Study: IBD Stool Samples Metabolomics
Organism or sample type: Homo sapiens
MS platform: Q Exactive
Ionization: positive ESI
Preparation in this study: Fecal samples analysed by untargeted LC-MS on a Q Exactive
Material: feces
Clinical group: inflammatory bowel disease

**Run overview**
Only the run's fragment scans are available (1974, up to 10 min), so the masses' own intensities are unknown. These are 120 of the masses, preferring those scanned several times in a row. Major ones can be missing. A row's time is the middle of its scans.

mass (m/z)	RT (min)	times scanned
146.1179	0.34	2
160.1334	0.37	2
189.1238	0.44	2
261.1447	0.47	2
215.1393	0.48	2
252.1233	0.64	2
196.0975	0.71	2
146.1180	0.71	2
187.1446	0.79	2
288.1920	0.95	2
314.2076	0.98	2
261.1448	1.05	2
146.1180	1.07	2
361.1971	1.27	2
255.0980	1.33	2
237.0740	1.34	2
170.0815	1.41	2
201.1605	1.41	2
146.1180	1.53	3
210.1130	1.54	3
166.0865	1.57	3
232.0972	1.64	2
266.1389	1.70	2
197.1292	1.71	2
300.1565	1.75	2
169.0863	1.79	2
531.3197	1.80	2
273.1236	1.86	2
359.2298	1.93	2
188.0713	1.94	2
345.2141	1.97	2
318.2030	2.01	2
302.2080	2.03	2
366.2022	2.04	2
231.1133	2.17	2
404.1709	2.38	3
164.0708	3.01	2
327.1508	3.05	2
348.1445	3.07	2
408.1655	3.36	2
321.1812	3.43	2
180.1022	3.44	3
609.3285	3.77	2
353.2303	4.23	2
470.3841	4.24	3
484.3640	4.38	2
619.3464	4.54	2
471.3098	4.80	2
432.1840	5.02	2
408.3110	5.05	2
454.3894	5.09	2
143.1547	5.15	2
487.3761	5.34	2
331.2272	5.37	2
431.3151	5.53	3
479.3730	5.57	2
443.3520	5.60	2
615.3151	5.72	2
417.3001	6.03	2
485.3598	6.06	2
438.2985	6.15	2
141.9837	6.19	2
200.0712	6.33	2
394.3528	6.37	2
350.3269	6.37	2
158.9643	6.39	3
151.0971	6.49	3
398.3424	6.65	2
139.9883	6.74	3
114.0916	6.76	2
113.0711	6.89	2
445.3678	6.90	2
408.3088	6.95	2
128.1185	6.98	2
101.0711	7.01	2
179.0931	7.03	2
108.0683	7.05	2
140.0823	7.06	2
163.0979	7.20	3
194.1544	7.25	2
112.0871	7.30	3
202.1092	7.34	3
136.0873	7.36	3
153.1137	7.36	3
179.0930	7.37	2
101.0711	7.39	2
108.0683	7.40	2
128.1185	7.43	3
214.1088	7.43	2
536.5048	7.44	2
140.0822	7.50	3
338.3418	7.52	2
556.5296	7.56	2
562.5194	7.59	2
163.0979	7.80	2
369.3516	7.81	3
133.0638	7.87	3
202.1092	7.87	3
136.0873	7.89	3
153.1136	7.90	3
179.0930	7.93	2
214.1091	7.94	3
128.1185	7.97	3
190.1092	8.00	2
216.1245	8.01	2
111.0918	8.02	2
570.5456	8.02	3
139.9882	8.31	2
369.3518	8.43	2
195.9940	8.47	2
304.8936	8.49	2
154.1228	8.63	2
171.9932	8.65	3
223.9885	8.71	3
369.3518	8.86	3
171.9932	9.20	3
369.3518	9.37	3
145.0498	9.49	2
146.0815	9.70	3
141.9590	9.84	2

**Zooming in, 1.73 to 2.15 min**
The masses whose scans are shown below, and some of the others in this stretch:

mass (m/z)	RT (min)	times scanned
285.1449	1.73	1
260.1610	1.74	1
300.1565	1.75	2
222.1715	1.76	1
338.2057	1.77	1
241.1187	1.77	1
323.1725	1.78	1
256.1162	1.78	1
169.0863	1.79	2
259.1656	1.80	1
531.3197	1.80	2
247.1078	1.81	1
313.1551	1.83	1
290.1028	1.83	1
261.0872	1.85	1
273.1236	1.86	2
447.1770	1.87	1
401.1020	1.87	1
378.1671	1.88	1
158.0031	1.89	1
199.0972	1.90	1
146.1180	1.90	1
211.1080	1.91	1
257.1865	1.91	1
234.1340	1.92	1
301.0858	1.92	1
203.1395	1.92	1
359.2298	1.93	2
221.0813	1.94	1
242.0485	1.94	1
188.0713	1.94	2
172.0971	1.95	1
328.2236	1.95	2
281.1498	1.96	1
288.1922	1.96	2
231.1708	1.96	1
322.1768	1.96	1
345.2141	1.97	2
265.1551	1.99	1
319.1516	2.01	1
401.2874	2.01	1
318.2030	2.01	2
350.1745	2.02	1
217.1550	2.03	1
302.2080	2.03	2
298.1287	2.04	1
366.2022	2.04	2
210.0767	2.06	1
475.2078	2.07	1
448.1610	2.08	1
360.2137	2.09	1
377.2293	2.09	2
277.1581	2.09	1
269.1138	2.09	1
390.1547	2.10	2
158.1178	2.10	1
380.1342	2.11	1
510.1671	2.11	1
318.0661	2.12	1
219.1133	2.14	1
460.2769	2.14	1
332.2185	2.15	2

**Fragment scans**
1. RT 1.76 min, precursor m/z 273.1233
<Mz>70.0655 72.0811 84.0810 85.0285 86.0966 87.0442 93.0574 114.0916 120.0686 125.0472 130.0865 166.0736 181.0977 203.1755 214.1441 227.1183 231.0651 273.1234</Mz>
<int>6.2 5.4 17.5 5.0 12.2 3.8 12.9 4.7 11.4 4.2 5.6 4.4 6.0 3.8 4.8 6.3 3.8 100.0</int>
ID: C15H17N2O3+; most likely C15H16N2O3 as [M+H]+. No structure assigned.
Assigned peaks:
m/z 273.1234 precursor
m/z 227.1183 C14H15N2O+ (CH2O2 lost)
m/z 181.0977 C9H13N2O2+ (C6H4O lost)
m/z 166.0736 C8H10N2O2+•
m/z 130.0865 C6H12NO2+ (C9H5NO lost)
m/z 125.0472 C6H7NO2+•
m/z 120.0686 C7H8N2+•
m/z 114.0916 C6H12NO+ (C9H5NO2 lost)
m/z 93.0574 C6H7N+•
m/z 87.0442 C4H7O2+ (C11H10N2O lost)
m/z 86.0966 C5H12N+ (C10H5NO3 lost)
m/z 85.0285 C4H5O2+ (C11H12N2O lost)
m/z 84.0810 C5H10N+ (C10H7NO3 lost)
m/z 72.0811 C4H10N+
m/z 70.0655 C4H8N+

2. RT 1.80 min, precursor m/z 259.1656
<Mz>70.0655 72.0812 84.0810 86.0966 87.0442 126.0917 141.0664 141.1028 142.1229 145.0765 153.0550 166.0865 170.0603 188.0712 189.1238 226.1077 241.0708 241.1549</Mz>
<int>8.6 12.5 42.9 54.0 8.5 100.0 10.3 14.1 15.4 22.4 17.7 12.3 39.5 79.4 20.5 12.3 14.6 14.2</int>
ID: C12H23N2O4+; most likely C12H22N2O4 as [M+H]+. No structure assigned.
Assigned peaks:
m/z 241.1549 C12H21N2O3+ (H2O lost)
m/z 189.1238 C8H17N2O3+ (C4H6O lost)
m/z 166.0865 C9H12NO2+
m/z 145.0765 C9H9N2+
m/z 142.1229 C8H16NO+ (C4H7NO3 lost)
m/z 141.1028 C7H13N2O+ (C5H10O3 lost)
m/z 141.0664 C6H9N2O2+ (C6H14O2 lost)
m/z 126.0917 C7H12NO+ (C5H11NO3 lost)
m/z 87.0442 C4H7O2+ (C8H16N2O2 lost)
m/z 86.0966 C5H12N+ (C7H11NO4 lost)
m/z 84.0810 C5H10N+ (C7H13NO4 lost)
m/z 72.0812 C4H10N+ (C8H13NO4 lost)
m/z 70.0655 C4H8N+ (C8H15NO4 lost)

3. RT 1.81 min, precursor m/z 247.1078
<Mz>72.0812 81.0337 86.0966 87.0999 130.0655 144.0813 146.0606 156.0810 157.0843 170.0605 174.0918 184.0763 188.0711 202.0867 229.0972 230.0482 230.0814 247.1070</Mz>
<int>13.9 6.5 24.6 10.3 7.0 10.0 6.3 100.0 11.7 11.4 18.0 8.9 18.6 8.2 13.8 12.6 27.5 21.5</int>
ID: C13H15N2O3+; most likely C13H14N2O3 as [M+H]+. No structure assigned.
Assigned peaks:
m/z 247.1070 precursor
m/z 230.0814 C13H12NO3+ (NH3 lost)
m/z 229.0972 C13H13N2O2+ (H2O lost)
m/z 202.0867 C12H12NO2+ (CH3NO lost)
m/z 188.0711 C11H10NO2+ (C2H5NO lost)
m/z 184.0763 C12H10NO+ (CH5NO2 lost)
m/z 174.0918 C11H12NO+ (C2H3NO2 lost)
m/z 170.0605 C11H8NO+ (C2H7NO2 lost)
m/z 156.0810 C11H10N+ (C2H5NO3 lost)
m/z 146.0606 C9H8NO+ (C4H7NO2 lost)
m/z 144.0813 C10H10N+ (C3H5NO3 lost)
m/z 130.0655 C9H8N+ (C4H7NO3 lost)
m/z 81.0337 C5H5O+ (C8H10N2O2 lost)
m/z 72.0812 C4H10N+ (C9H5NO3 lost)
Candidates for C13H14N2O3 [M+H]+, with the chance of each:
O=C(O)C1Cc2c([nH]c3ccccc23)C(CO)N1 0.43
2-amino-5-(1H-indol-3-yl)-4-oxopentanoic acid, NC(CC(=O)Cc1c[nH]c2ccccc12)C(=O)O 0.04
not listed 0.53

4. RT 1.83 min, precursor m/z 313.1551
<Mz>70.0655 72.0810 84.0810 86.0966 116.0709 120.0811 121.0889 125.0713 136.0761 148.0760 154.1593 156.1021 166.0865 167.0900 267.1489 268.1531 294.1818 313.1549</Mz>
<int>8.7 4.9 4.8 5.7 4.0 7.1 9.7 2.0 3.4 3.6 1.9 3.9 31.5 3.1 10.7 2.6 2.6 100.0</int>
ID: C18H21N2O3+; most likely C18H20N2O3 as [M+H]+. No structure assigned.
Assigned peaks:
m/z 313.1549 precursor
m/z 267.1489 C17H19N2O+ (CH2O2 lost)
m/z 166.0865 C9H12NO2+ (C9H9NO lost)
m/z 156.1021 C8H14NO2+ (C10H7NO lost)
m/z 148.0760 C9H10NO+ (C9H11NO2 lost)
m/z 136.0761 C8H10NO+ (C10H11NO2 lost)
m/z 125.0713 C6H9N2O+ (C12H12O2 lost)
m/z 121.0889 C8H11N+•
m/z 120.0811 C8H10N+ (C10H11NO3 lost)
m/z 116.0709 C5H10NO2+ (C13H11NO lost)
m/z 86.0966 C5H12N+
m/z 84.0810 C5H10N+
m/z 72.0810 C4H10N+
m/z 70.0655 C4H8N+
Candidates for C18H20N2O3 [M+H]+, with the chance of each:
Phe-Phe, NC(Cc1ccccc1)C(=O)NC(Cc1ccccc1)C(=O)O 0.14
not listed 0.86

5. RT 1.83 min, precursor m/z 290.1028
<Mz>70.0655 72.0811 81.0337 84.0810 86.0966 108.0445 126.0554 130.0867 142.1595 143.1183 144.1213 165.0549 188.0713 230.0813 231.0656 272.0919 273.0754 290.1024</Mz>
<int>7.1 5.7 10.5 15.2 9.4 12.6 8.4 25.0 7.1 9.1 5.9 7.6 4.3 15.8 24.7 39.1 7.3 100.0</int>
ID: Composition C15H16NO5+; not identified further.
Assigned peaks:
m/z 290.1024 precursor
m/z 273.0754 C15H13O5+ (NH3 lost)
m/z 272.0919 C15H14NO4+ (H2O lost)
m/z 231.0656 C13H11O4+ (C2H5NO lost)
m/z 230.0813 C13H12NO3+ (C2H4O2 lost)
m/z 188.0713 C11H10NO2+ (C4H6O3 lost)
m/z 165.0549 C9H9O3+ (C6H7NO2 lost)
m/z 126.0554 C6H8NO2+ (C9H8O3 lost)
m/z 108.0445 C6H6NO+ (C9H10O4 lost)
m/z 84.0810 C5H10N+
m/z 81.0337 C5H5O+
m/z 72.0811 C4H10N+
m/z 70.0655 C4H8N+

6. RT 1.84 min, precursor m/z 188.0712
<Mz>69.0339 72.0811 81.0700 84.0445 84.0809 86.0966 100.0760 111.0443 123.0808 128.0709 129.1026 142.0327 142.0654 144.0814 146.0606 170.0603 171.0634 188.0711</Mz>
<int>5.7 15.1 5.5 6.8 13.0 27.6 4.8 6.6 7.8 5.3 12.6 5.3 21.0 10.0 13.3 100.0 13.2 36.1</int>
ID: Composition C11H10NO2+; not identified further. Possibly formed in the source.
Assigned peaks:
m/z 188.0711 precursor
m/z 170.0603 C11H8NO+ (H2O lost)
m/z 146.0606 C9H8NO+ (C2H2O lost)
m/z 144.0814 C10H10N+ (CO2 lost)
m/z 142.0654 C10H8N+ (CH2O2 lost)
m/z 111.0443 C6H7O2+ (C5H3N lost)
m/z 84.0445 C4H6NO+ (C7H4O lost)
m/z 69.0339 C4H5O+ (C7H5NO lost)

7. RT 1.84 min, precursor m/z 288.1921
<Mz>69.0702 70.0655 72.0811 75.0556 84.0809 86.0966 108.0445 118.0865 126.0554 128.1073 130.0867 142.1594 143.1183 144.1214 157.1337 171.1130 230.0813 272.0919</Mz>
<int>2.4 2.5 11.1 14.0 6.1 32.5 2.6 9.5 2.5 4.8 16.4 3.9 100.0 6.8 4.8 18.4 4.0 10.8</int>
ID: C13H26N3O4+; most likely C13H25N3O4 as [M+H]+. No structure assigned.
Assigned peaks:
m/z 171.1130 C8H15N2O2+ (C5H11NO2 lost)
m/z 157.1337 C8H17N2O+ (C5H9NO3 lost)
m/z 143.1183 C7H15N2O+ (C6H11NO3 lost)
m/z 130.0867 C6H12NO2+ (C7H14N2O2 lost)
m/z 128.1073 C7H14NO+ (C6H12N2O3 lost)
m/z 118.0865 C5H12NO2+ (C8H14N2O2 lost)
m/z 86.0966 C5H12N+
m/z 84.0809 C5H10N+
m/z 75.0556 C2H7N2O+
m/z 72.0811 C4H10N+
Candidates for C13H25N3O4 [M+H]+, with the chance of each:
Gly-Ile-Val, CCC(C)C(NC(=O)CN)C(=O)NC(C(=O)O)C(C)C 0.21
Gly-Leu-Val, CC(C)CC(NC(=O)CN)C(=O)NC(C(=O)O)C(C)C 0.10
not listed 0.69

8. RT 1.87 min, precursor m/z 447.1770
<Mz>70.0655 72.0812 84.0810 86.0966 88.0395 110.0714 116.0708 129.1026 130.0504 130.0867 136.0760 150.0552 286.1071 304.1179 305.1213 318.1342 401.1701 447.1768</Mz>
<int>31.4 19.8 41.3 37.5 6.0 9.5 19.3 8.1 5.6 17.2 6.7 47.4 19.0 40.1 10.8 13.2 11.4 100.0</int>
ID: Formula C22H26N2O8 ([M+H]+), rings plus double bonds: 11. No structure assigned.
Assigned peaks:
m/z 447.1768 precursor
m/z 401.1701 C21H25N2O6+ (CH2O2 lost)
m/z 318.1342 C17H20NO5+ (C5H7NO3 lost)
m/z 304.1179 C16H18NO5+ (C6H9NO3 lost)
m/z 286.1071 C16H16NO4+ (C6H11NO4 lost)
m/z 150.0552 C8H8NO2+
m/z 136.0760 C8H10NO+
m/z 130.0867 C6H12NO2+
m/z 130.0504 C5H8NO3+
m/z 129.1026 C6H13N2O+
m/z 116.0708 C5H10NO2+
m/z 88.0395 C3H6NO2+
m/z 86.0966 C5H12N+
m/z 84.0810 C5H10N+
m/z 72.0812 C4H10N+
m/z 70.0655 C4H8N+

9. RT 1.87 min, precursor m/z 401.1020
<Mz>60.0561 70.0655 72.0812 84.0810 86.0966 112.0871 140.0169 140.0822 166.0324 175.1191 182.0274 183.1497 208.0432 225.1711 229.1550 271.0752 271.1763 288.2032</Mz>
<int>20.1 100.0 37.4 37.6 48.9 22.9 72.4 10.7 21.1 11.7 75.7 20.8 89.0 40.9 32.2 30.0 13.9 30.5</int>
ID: C16H21N2O8S+; most likely C16H20N2O8S as [M+H]+. No structure assigned. Class: Carboxylic acids and derivatives. This scan alone may not settle the call.
Assigned peaks:
m/z 271.0752 C11H15N2O4S+ (C5H6O4 lost)
m/z 208.0432 C10H10NO2S+ (C6H11NO6 lost)
m/z 182.0274 C8H8NO2S+
m/z 166.0324 C8H8NOS+
m/z 140.0169 C6H6NOS+
m/z 86.0966 C5H12N+
m/z 84.0810 C5H10N+
m/z 72.0812 C4H10N+
m/z 70.0655 C4H8N+

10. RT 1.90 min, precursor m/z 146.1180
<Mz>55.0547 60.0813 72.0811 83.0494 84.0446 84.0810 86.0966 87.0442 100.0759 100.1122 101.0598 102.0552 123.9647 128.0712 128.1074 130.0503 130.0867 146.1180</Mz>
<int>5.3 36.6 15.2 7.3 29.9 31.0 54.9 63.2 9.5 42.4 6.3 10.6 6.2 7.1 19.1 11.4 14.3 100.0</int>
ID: Composition C7H16NO2+; not identified further.
Assigned peaks:
m/z 146.1180 precursor
m/z 130.0867 C6H12NO2+ (CH4 lost)
m/z 128.1074 C7H14NO+ (H2O lost)
m/z 102.0552 C4H8NO2+ (C3H8 lost)
m/z 101.0598 C5H9O2+ (C2H7N lost)
m/z 100.1122 C6H14N+ (CH2O2 lost)
m/z 100.0759 C5H10NO+ (C2H6O lost)
m/z 87.0442 C4H7O2+ (C3H9N lost)
m/z 86.0966 C5H12N+ (C2H4O2 lost)
m/z 84.0810 C5H10N+ (C2H6O2 lost)
m/z 84.0446 C4H6NO+
m/z 83.0494 C5H7O+
m/z 72.0811 C4H10N+ (C3H6O2 lost)
m/z 60.0813 C3H10N+ (C4H6O2 lost)
m/z 55.0547 C4H7+ (C3H9NO2 lost)

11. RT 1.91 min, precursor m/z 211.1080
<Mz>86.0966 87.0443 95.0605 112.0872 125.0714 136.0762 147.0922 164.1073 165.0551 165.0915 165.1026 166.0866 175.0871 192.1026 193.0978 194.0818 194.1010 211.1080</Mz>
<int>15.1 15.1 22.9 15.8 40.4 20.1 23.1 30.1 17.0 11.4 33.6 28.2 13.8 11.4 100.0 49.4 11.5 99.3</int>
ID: C10H15N2O3+; most likely C10H14N2O3 as [M+H]+. No structure assigned.
Assigned peaks:
m/z 211.1080 precursor
m/z 194.0818 C10H12NO3+ (NH3 lost)
m/z 193.0978 C10H13N2O2+ (H2O lost)
m/z 175.0871 C10H11N2O+ (2 H2O lost)
m/z 166.0866 C9H12NO2+ (CH3NO lost)
m/z 165.1026 C9H13N2O+ (CH2O2 lost)
m/z 165.0551 C9H9O3+ (CH6N2 lost)
m/z 147.0922 C9H11N2+ (CH2O2 + H2O lost)
m/z 136.0762 C8H10NO+ (C2H5NO2 lost)
m/z 125.0714 C6H9N2O+ (C4H6O2 lost)
m/z 95.0605 C5H7N2+ (C5H8O3 lost)
m/z 87.0443 C4H7O2+ (C6H8N2O lost)
m/z 86.0966 C5H12N+ (C5H3NO3 lost)

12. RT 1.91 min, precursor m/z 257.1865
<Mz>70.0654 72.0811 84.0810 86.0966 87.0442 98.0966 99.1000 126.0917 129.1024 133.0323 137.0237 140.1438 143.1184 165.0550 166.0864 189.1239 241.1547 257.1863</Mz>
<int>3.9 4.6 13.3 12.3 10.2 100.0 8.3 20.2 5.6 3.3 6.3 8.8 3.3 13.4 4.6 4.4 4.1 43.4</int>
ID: C13H25N2O3+; most likely C13H24N2O3 as [M+H]+. No structure assigned.
Assigned peaks:
m/z 257.1863 precursor
m/z 241.1547 C12H21N2O3+ (CH4 lost)
m/z 189.1239 C8H17N2O3+ (C5H8 lost)
m/z 140.1438 C9H18N+ (C4H7NO3 lost)
m/z 137.0237 C7H5O3+
m/z 129.1024 C6H13N2O+ (C7H12O2 lost)
m/z 126.0917 C7H12NO+ (C6H13NO2 lost)
m/z 98.0966 C6H12N+ (C7H13NO3 lost)
m/z 87.0442 C4H7O2+ (C9H18N2O lost)
m/z 86.0966 C5H12N+ (C8H13NO3 lost)
m/z 84.0810 C5H10N+ (C8H15NO3 lost)
m/z 72.0811 C4H10N+ (C9H15NO3 lost)
Candidates for C13H24N2O3 [M+H]+, with the chance of each:
CCC(C)C(NC(=O)C1(N)CCCCC1)C(=O)O 0.07
CCC(C)C(NC(=O)C1CC(C)CCN1)C(=O)O 0.04
not listed 0.89

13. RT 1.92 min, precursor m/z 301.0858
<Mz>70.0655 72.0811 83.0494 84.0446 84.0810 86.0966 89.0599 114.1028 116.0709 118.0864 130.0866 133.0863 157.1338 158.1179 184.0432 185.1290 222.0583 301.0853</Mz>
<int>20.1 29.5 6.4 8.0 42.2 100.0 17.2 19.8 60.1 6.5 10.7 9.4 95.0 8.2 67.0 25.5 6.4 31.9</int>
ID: C12H17N2O5S+; most likely C12H16N2O5S as [M+H]+. No structure assigned. Class: Carboxylic acids and derivatives.
Assigned peaks:
m/z 301.0853 precursor
m/z 222.0583 C11H12NO2S+ (CH5NO3 lost)
m/z 185.1290 C9H17N2O2+ (C3O3S lost)
m/z 184.0432 C8H10NO2S+ (C4H7NO3 lost)
m/z 133.0863 C6H13O3+ (C6H4N2O2S lost)
m/z 130.0866 C6H12NO2+ (C6H5NO3S lost)
m/z 118.0864 C5H12NO2+ (C7H5NO3S lost)
m/z 116.0709 C5H10NO2+ (C7H7NO3S lost)
m/z 89.0599 C4H9O2+
m/z 86.0966 C5H12N+
m/z 84.0810 C5H10N+
m/z 84.0446 C4H6NO+
m/z 83.0494 C5H7O+
m/z 72.0811 C4H10N+
m/z 70.0655 C4H8N+

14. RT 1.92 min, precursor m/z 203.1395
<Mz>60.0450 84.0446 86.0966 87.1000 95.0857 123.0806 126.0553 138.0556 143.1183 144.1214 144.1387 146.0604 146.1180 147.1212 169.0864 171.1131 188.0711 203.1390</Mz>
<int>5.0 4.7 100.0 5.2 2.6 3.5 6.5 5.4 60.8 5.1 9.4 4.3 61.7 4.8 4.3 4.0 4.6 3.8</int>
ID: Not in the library, but it fragments like Gly-Ile (CCC(C)C(NC(=O)CN)C(=O)O) offset by +14.0157 = +CH2. (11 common, 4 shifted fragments) Formula C9H18N2O3, [M+H]+. The formula is firmer than the structure.
Assigned peaks:
m/z 203.1390 precursor
m/z 171.1131 C8H15N2O2+ (CH4O lost)
m/z 146.1180 C7H16NO2+ (C2H3NO lost)
m/z 143.1183 C7H15N2O+ (C2H4O2 lost)
m/z 126.0553 C6H8NO2+
m/z 86.0966 C5H12N+ (C4H7NO3 lost)
m/z 84.0446 C4H6NO+ (C5H13NO2 lost)
m/z 60.0450 C2H6NO+ (C7H13NO2 lost)

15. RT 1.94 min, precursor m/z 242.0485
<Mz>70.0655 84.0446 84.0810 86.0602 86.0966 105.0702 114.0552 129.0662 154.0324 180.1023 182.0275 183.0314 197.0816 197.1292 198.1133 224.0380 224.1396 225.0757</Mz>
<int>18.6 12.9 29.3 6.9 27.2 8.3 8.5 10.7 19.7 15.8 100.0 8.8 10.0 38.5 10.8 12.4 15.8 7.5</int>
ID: C10H12NO4S+; most likely C10H11NO4S as [M+H]+. No structure assigned. This scan alone may not settle the call.
Assigned peaks:
m/z 224.0380 C10H10NO3S+ (H2O lost)
m/z 182.0275 C8H8NO2S+ (C2H4O2 lost)
m/z 154.0324 C7H8NOS+ (C3H4O3 lost)
m/z 114.0552 C5H8NO2+ (C5H4O2S lost)
m/z 105.0702 C8H9+ (C2H3NO4S lost)
m/z 86.0602 C4H8NO+ (C6H4O3S lost)
m/z 84.0446 C4H6NO+ (C6H6O3S lost)
m/z 70.0655 C4H8N+ (C6H4O4S lost)
Candidates for C10H11NO4S [M+H]+, with the chance of each:
2-(5-acetamido-2-hydroxyphenyl)sulfanylacetic acid, CC(=O)Nc1ccc(O)c(SCC(=O)O)c1 0.40
not listed 0.60

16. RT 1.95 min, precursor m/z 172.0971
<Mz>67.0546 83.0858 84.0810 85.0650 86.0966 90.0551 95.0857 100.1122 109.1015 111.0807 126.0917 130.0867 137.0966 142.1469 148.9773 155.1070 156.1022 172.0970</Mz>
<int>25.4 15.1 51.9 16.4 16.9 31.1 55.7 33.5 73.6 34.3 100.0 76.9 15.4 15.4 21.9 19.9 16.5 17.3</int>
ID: C8H14NO3+; most likely C8H13NO3 as [M+H]+. No structure assigned.
Assigned peaks:
m/z 172.0970 precursor
m/z 130.0867 C6H12NO2+ (C2H2O lost)
m/z 126.0917 C7H12NO+ (CH2O2 lost)
m/z 111.0807 C7H11O+ (CH3NO2 lost)
m/z 100.1122 C6H14N+ (C2O3 lost)
m/z 95.0857 C7H11+ (CH3NO3 lost)
m/z 90.0551 C3H8NO2+ (C5H6O lost)
m/z 86.0966 C5H12N+ (C3H2O3 lost)
m/z 85.0650 C5H9O+ (C3H5NO2 lost)
m/z 84.0810 C5H10N+ (C3H4O3 lost)
m/z 83.0858 C6H11+ (C2H3NO3 lost)
m/z 67.0546 C5H7+ (C3H7NO3 lost)

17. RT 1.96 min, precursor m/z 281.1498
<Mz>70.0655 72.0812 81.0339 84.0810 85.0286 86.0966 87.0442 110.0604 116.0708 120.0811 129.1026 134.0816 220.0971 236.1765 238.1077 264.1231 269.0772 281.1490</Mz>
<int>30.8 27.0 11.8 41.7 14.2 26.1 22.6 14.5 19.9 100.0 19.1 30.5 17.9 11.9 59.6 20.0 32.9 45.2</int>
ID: C14H21N2O4+; most likely C14H20N2O4 as [M+H]+. No structure assigned. Class: Carboxylic acids and derivatives.
Assigned peaks:
m/z 281.1490 precursor
m/z 264.1231 C14H18NO4+ (NH3 lost)
m/z 238.1077 C12H16NO4+ (C2H5N lost)
m/z 220.0971 C12H14NO3+ (C2H7NO lost)
m/z 134.0816 C5H12NO3+ (C9H9NO lost)
m/z 129.1026 C6H13N2O+ (C8H8O3 lost)
m/z 120.0811 C8H10N+ (C6H11NO4 lost)
m/z 116.0708 C5H10NO2+ (C9H11NO2 lost)
m/z 110.0604 C6H8NO+ (C8H13NO3 lost)
m/z 87.0442 C4H7O2+ (C10H14N2O2 lost)
m/z 86.0966 C5H12N+ (C9H9NO4 lost)
m/z 85.0286 C4H5O2+ (C10H16N2O2 lost)
m/z 84.0810 C5H10N+ (C9H11NO4 lost)
m/z 81.0339 C5H5O+
m/z 72.0812 C4H10N+
m/z 70.0655 C4H8N+

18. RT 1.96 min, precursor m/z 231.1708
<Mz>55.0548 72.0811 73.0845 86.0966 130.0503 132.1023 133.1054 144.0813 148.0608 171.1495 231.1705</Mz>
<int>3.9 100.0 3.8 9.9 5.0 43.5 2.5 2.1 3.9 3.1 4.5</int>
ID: C11H23N2O3+; most likely C11H22N2O3 as [M+H]+. No structure assigned. Class: Carboxylic acids and derivatives.
Assigned peaks:
m/z 231.1705 precursor
m/z 132.1023 C6H14NO2+ (C5H9NO lost)
m/z 130.0503 C5H8NO3+ (C6H15N lost)
m/z 86.0966 C5H12N+ (C6H11NO3 lost)
m/z 72.0811 C4H10N+ (C7H13NO3 lost)
Candidates for C11H22N2O3 [M+H]+, with the chance of each:
Valylleucine, CC(C)CC(NC(=O)C(N)C(C)C)C(=O)O 0.08
ValylIsoleucine, CCC(C)C(NC(=O)C(N)C(C)C)C(=O)O 0.05
not listed 0.87

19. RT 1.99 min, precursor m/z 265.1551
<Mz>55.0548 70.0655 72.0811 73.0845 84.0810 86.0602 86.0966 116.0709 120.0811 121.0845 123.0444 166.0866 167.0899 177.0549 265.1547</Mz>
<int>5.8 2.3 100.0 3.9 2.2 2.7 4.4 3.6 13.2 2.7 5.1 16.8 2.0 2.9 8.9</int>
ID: Valylphenylalanine, C14H20N2O3, [M+H]+, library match (level 2). SMILES NC(C(=O)NC(Cc1ccccc1)C(=O)O)C(C)C.
Assigned peaks:
m/z 265.1547 precursor
m/z 166.0866 C9H12NO2+ (C5H9NO lost)
m/z 120.0811 C8H10N+ phenylalanine immonium
m/z 116.0709 C5H10NO2+ (C9H11NO lost)
m/z 86.0966 C5H12N+ (C9H9NO3 lost)
m/z 84.0810 C5H10N+ (C9H11NO3 lost)
m/z 72.0811 C4H10N+ valine immonium
m/z 70.0655 C4H8N+ (C10H13NO3 lost)
m/z 55.0548 C4H7+

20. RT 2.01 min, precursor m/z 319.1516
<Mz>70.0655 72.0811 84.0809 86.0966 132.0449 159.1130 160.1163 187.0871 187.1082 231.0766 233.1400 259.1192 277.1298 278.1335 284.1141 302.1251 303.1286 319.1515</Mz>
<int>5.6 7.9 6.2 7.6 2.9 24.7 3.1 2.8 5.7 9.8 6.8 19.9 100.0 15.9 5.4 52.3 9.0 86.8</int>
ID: Tentative composition C14H19N6O3+.
Assigned peaks:
m/z 319.1515 precursor
m/z 302.1251 C14H16N5O3+ (NH3 lost)
m/z 284.1141 C14H14N5O2+ (H2O + NH3 lost)
m/z 277.1298 C13H17N4O3+ (CH2N2 lost)
m/z 259.1192 C13H15N4O2+ (CH4N2O lost)
m/z 233.1400 C12H17N4O+ (C2H2N2O2 lost)
m/z 231.0766 C12H11N2O3+ (C2H8N4 lost)
m/z 187.1082 C8H15N2O3+ (C6H4N4 lost)
m/z 159.1130 C7H15N2O2+ (C7H4N4O lost)
m/z 86.0966 C5H12N+
m/z 84.0809 C5H10N+
m/z 72.0811 C4H10N+
m/z 70.0655 C4H8N+

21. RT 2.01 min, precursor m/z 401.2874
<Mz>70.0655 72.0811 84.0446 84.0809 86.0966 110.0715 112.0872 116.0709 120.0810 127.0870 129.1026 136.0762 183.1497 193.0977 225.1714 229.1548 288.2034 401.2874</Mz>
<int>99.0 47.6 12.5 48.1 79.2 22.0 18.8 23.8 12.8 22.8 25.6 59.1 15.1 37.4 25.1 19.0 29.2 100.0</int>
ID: C18H37N6O4+; most likely C18H36N6O4 as [M+H]+. No structure assigned. Class: Polypeptides.
Assigned peaks:
m/z 401.2874 precursor
m/z 288.2034 C12H26N5O3+ (C6H11NO lost)
m/z 229.1548 C11H21N2O3+ (C7H16N4O lost)
m/z 225.1714 C11H21N4O+ (C7H16N2O3 lost)
m/z 193.0977 C10H13N2O2+
m/z 183.1497 C10H19N2O+
m/z 136.0762 C8H10NO+
m/z 129.1026 C6H13N2O+
m/z 127.0870 C6H11N2O+
m/z 120.0810 C8H10N+
m/z 116.0709 C5H10NO2+
m/z 112.0872 C5H10N3+
m/z 110.0715 C5H8N3+
m/z 86.0966 C5H12N+
m/z 84.0809 C5H10N+
m/z 84.0446 C4H6NO+
m/z 72.0811 C4H10N+
m/z 70.0655 C4H8N+

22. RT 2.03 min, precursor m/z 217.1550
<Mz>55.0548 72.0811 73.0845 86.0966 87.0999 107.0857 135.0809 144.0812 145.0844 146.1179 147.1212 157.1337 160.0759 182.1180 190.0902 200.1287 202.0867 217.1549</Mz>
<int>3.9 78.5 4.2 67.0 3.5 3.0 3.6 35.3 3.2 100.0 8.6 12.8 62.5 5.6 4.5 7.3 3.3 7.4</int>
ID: C10H21N2O3+; most likely C10H20N2O3 as [M+H]+. No structure assigned. Class: Carboxylic acids and derivatives.
Assigned peaks:
m/z 217.1549 precursor
m/z 200.1287 C10H18NO3+ (NH3 lost)
m/z 182.1180 C10H16NO2+ (H2O + NH3 lost)
m/z 157.1337 C8H17N2O+ (C2H4O2 lost)
m/z 146.1179 C7H16NO2+ (C3H5NO lost)
m/z 86.0966 C5H12N+ (C5H9NO3 lost)
m/z 72.0811 C4H10N+ (C6H11NO3 lost)
Candidates for C10H20N2O3 [M+H]+, with the chance of each:
Valylvaline, CC(C)C(N)C(=O)NC(C(=O)O)C(C)C 0.17
not listed 0.83

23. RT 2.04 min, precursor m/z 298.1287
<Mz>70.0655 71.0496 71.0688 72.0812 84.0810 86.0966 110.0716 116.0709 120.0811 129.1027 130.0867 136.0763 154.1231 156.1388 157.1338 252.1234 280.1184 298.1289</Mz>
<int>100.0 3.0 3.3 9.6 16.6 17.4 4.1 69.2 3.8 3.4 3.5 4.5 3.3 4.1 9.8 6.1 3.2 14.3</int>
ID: C14H20NO6+; most likely C14H19NO6 as [M+H]+. No structure assigned. Class: Carboxylic acids and derivatives.
Assigned peaks:
m/z 298.1289 precursor
m/z 252.1234 C13H18NO4+ (CH2O2 lost)
m/z 136.0763 C8H10NO+ (C6H10O5 lost)
m/z 116.0709 C5H10NO2+ (C9H10O4 lost)
m/z 86.0966 C5H12N+
m/z 84.0810 C5H10N+
m/z 72.0812 C4H10N+
m/z 70.0655 C4H8N+

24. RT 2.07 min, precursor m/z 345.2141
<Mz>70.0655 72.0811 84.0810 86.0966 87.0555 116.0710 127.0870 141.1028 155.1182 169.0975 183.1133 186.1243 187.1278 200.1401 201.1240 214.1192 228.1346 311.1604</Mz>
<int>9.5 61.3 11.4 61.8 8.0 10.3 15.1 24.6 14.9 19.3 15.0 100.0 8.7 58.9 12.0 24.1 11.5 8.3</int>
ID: C15H29N4O5+; most likely C15H28N4O5 as [M+H]+. No structure assigned.
Assigned peaks:
m/z 228.1346 C10H18N3O3+ (C5H11NO2 lost)
m/z 214.1192 C9H16N3O3+ (C6H13NO2 lost)
m/z 201.1240 C9H17N2O3+ (C6H12N2O2 lost)
m/z 200.1401 C9H18N3O2+ (C6H11NO3 lost)
m/z 186.1243 C8H16N3O2+ (C7H13NO3 lost)
m/z 183.1133 C9H15N2O2+ (C6H14N2O3 lost)
m/z 169.0975 C8H13N2O2+ (C7H16N2O3 lost)
m/z 155.1182 C8H15N2O+ (C7H14N2O4 lost)
m/z 141.1028 C7H13N2O+
m/z 127.0870 C6H11N2O+
m/z 116.0710 C5H10NO2+
m/z 87.0555 C3H7N2O+
m/z 86.0966 C5H12N+
m/z 84.0810 C5H10N+
m/z 72.0811 C4H10N+
m/z 70.0655 C4H8N+

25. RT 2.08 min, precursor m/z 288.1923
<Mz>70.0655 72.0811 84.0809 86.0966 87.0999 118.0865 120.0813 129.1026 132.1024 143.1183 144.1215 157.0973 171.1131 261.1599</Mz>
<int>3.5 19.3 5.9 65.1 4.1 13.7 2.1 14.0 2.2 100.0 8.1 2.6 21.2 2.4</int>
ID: C13H26N3O4+; most likely C13H25N3O4 as [M+H]+. No structure assigned.
Assigned peaks:
m/z 171.1131 C8H15N2O2+ (C5H11NO2 lost)
m/z 143.1183 C7H15N2O+ (C6H11NO3 lost)
m/z 129.1026 C6H13N2O+ (C7H13NO3 lost)
m/z 118.0865 C5H12NO2+ (C8H14N2O2 lost)
m/z 86.0966 C5H12N+
m/z 84.0809 C5H10N+
m/z 72.0811 C4H10N+
Candidates for C13H25N3O4 [M+H]+, with the chance of each:
Gly-Ile-Val, CCC(C)C(NC(=O)CN)C(=O)NC(C(=O)O)C(C)C 0.23
Gly-Leu-Val, CC(C)CC(NC(=O)CN)C(=O)NC(C(=O)O)C(C)C 0.07
not listed 0.70

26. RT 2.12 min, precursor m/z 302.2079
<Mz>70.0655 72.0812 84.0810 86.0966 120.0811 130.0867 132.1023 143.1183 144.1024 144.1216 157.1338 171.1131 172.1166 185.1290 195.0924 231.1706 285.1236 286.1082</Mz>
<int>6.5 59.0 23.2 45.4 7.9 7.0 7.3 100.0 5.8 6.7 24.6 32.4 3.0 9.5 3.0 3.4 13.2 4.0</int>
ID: C14H28N3O4+; most likely C14H27N3O4 as [M+H]+. No structure assigned.
Assigned peaks:
m/z 185.1290 C9H17N2O2+ (C5H11NO2 lost)
m/z 171.1131 C8H15N2O2+ (C6H13NO2 lost)
m/z 157.1338 C8H17N2O+ (C6H11NO3 lost)
m/z 144.1024 C7H14NO2+ (C7H14N2O2 lost)
m/z 143.1183 C7H15N2O+ (C7H13NO3 lost)
m/z 132.1023 C6H14NO2+ (C8H14N2O2 lost)
m/z 130.0867 C6H12NO2+ (C8H16N2O2 lost)
m/z 120.0811 C8H10N+
m/z 86.0966 C5H12N+
m/z 84.0810 C5H10N+
m/z 72.0812 C4H10N+
m/z 70.0655 C4H8N+
Candidates for C14H27N3O4 [M+H]+, with the chance of each:
Ala-Val-Ile, CCC(C)C(NC(=O)C(NC(=O)C(C)N)C(C)C)C(=O)O 0.17
Ala-Val-Leu, CC(C)CC(NC(=O)C(NC(=O)C(C)N)C(C)C)C(=O)O 0.12
not listed 0.71

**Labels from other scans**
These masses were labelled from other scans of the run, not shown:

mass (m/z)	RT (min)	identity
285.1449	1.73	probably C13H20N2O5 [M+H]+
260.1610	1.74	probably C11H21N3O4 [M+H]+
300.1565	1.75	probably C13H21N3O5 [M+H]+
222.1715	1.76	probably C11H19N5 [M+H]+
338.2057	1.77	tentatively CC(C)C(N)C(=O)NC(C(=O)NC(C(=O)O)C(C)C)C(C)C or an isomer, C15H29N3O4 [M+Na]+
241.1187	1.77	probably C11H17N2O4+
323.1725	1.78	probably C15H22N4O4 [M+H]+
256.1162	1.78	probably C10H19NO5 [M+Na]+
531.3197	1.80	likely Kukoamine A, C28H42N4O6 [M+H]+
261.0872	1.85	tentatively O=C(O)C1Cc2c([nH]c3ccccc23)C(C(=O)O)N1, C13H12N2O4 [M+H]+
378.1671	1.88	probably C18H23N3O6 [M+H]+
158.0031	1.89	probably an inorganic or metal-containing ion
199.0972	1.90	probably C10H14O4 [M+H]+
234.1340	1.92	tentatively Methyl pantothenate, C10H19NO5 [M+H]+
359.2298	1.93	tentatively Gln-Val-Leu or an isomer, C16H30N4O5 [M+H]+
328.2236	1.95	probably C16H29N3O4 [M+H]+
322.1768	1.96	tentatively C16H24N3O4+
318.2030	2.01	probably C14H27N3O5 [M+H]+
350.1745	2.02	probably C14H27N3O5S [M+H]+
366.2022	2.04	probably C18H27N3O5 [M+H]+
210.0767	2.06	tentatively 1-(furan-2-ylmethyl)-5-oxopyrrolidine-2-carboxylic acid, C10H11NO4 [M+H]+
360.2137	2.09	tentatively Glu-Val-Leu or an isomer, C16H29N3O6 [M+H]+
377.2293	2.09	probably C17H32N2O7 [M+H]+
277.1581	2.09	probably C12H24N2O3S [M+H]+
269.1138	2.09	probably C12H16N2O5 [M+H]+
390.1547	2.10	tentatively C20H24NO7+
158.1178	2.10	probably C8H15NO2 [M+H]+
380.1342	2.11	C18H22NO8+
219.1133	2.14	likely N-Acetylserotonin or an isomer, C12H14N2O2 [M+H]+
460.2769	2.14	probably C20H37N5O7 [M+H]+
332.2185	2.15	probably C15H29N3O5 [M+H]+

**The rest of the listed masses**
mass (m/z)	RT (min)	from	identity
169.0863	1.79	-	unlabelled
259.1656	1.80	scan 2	probably C12H22N2O4 [M+H]+
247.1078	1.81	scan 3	probably C13H14N2O3 [M+H]+
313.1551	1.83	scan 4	probably C18H20N2O3 [M+H]+
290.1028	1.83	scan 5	C15H16NO5+
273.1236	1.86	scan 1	probably C15H16N2O3 [M+H]+
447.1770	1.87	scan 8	probably C22H26N2O8 [M+H]+
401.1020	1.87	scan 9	probably C16H20N2O8S [M+H]+
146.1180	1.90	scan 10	C7H16NO2+
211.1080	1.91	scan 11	probably C10H14N2O3 [M+H]+
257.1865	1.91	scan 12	probably C13H24N2O3 [M+H]+
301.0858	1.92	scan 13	probably C12H16N2O5S [M+H]+
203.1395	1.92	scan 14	probably C9H18N2O3 [M+H]+
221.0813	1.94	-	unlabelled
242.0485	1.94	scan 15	probably C10H11NO4S [M+H]+
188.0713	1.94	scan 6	C11H10NO2+
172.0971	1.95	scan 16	probably C8H13NO3 [M+H]+
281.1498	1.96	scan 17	probably C14H20N2O4 [M+H]+
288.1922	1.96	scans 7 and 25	probably C13H25N3O4 [M+H]+
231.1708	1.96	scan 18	probably C11H22N2O3 [M+H]+
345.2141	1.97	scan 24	probably C15H28N4O5 [M+H]+
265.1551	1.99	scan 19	putatively Valylphenylalanine, C14H20N2O3 [M+H]+
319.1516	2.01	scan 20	tentatively C14H19N6O3+
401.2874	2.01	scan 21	probably C18H36N6O4 [M+H]+
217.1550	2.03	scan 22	probably C10H20N2O3 [M+H]+
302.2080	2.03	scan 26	probably C14H27N3O4 [M+H]+
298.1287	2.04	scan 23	probably C14H19NO6 [M+H]+
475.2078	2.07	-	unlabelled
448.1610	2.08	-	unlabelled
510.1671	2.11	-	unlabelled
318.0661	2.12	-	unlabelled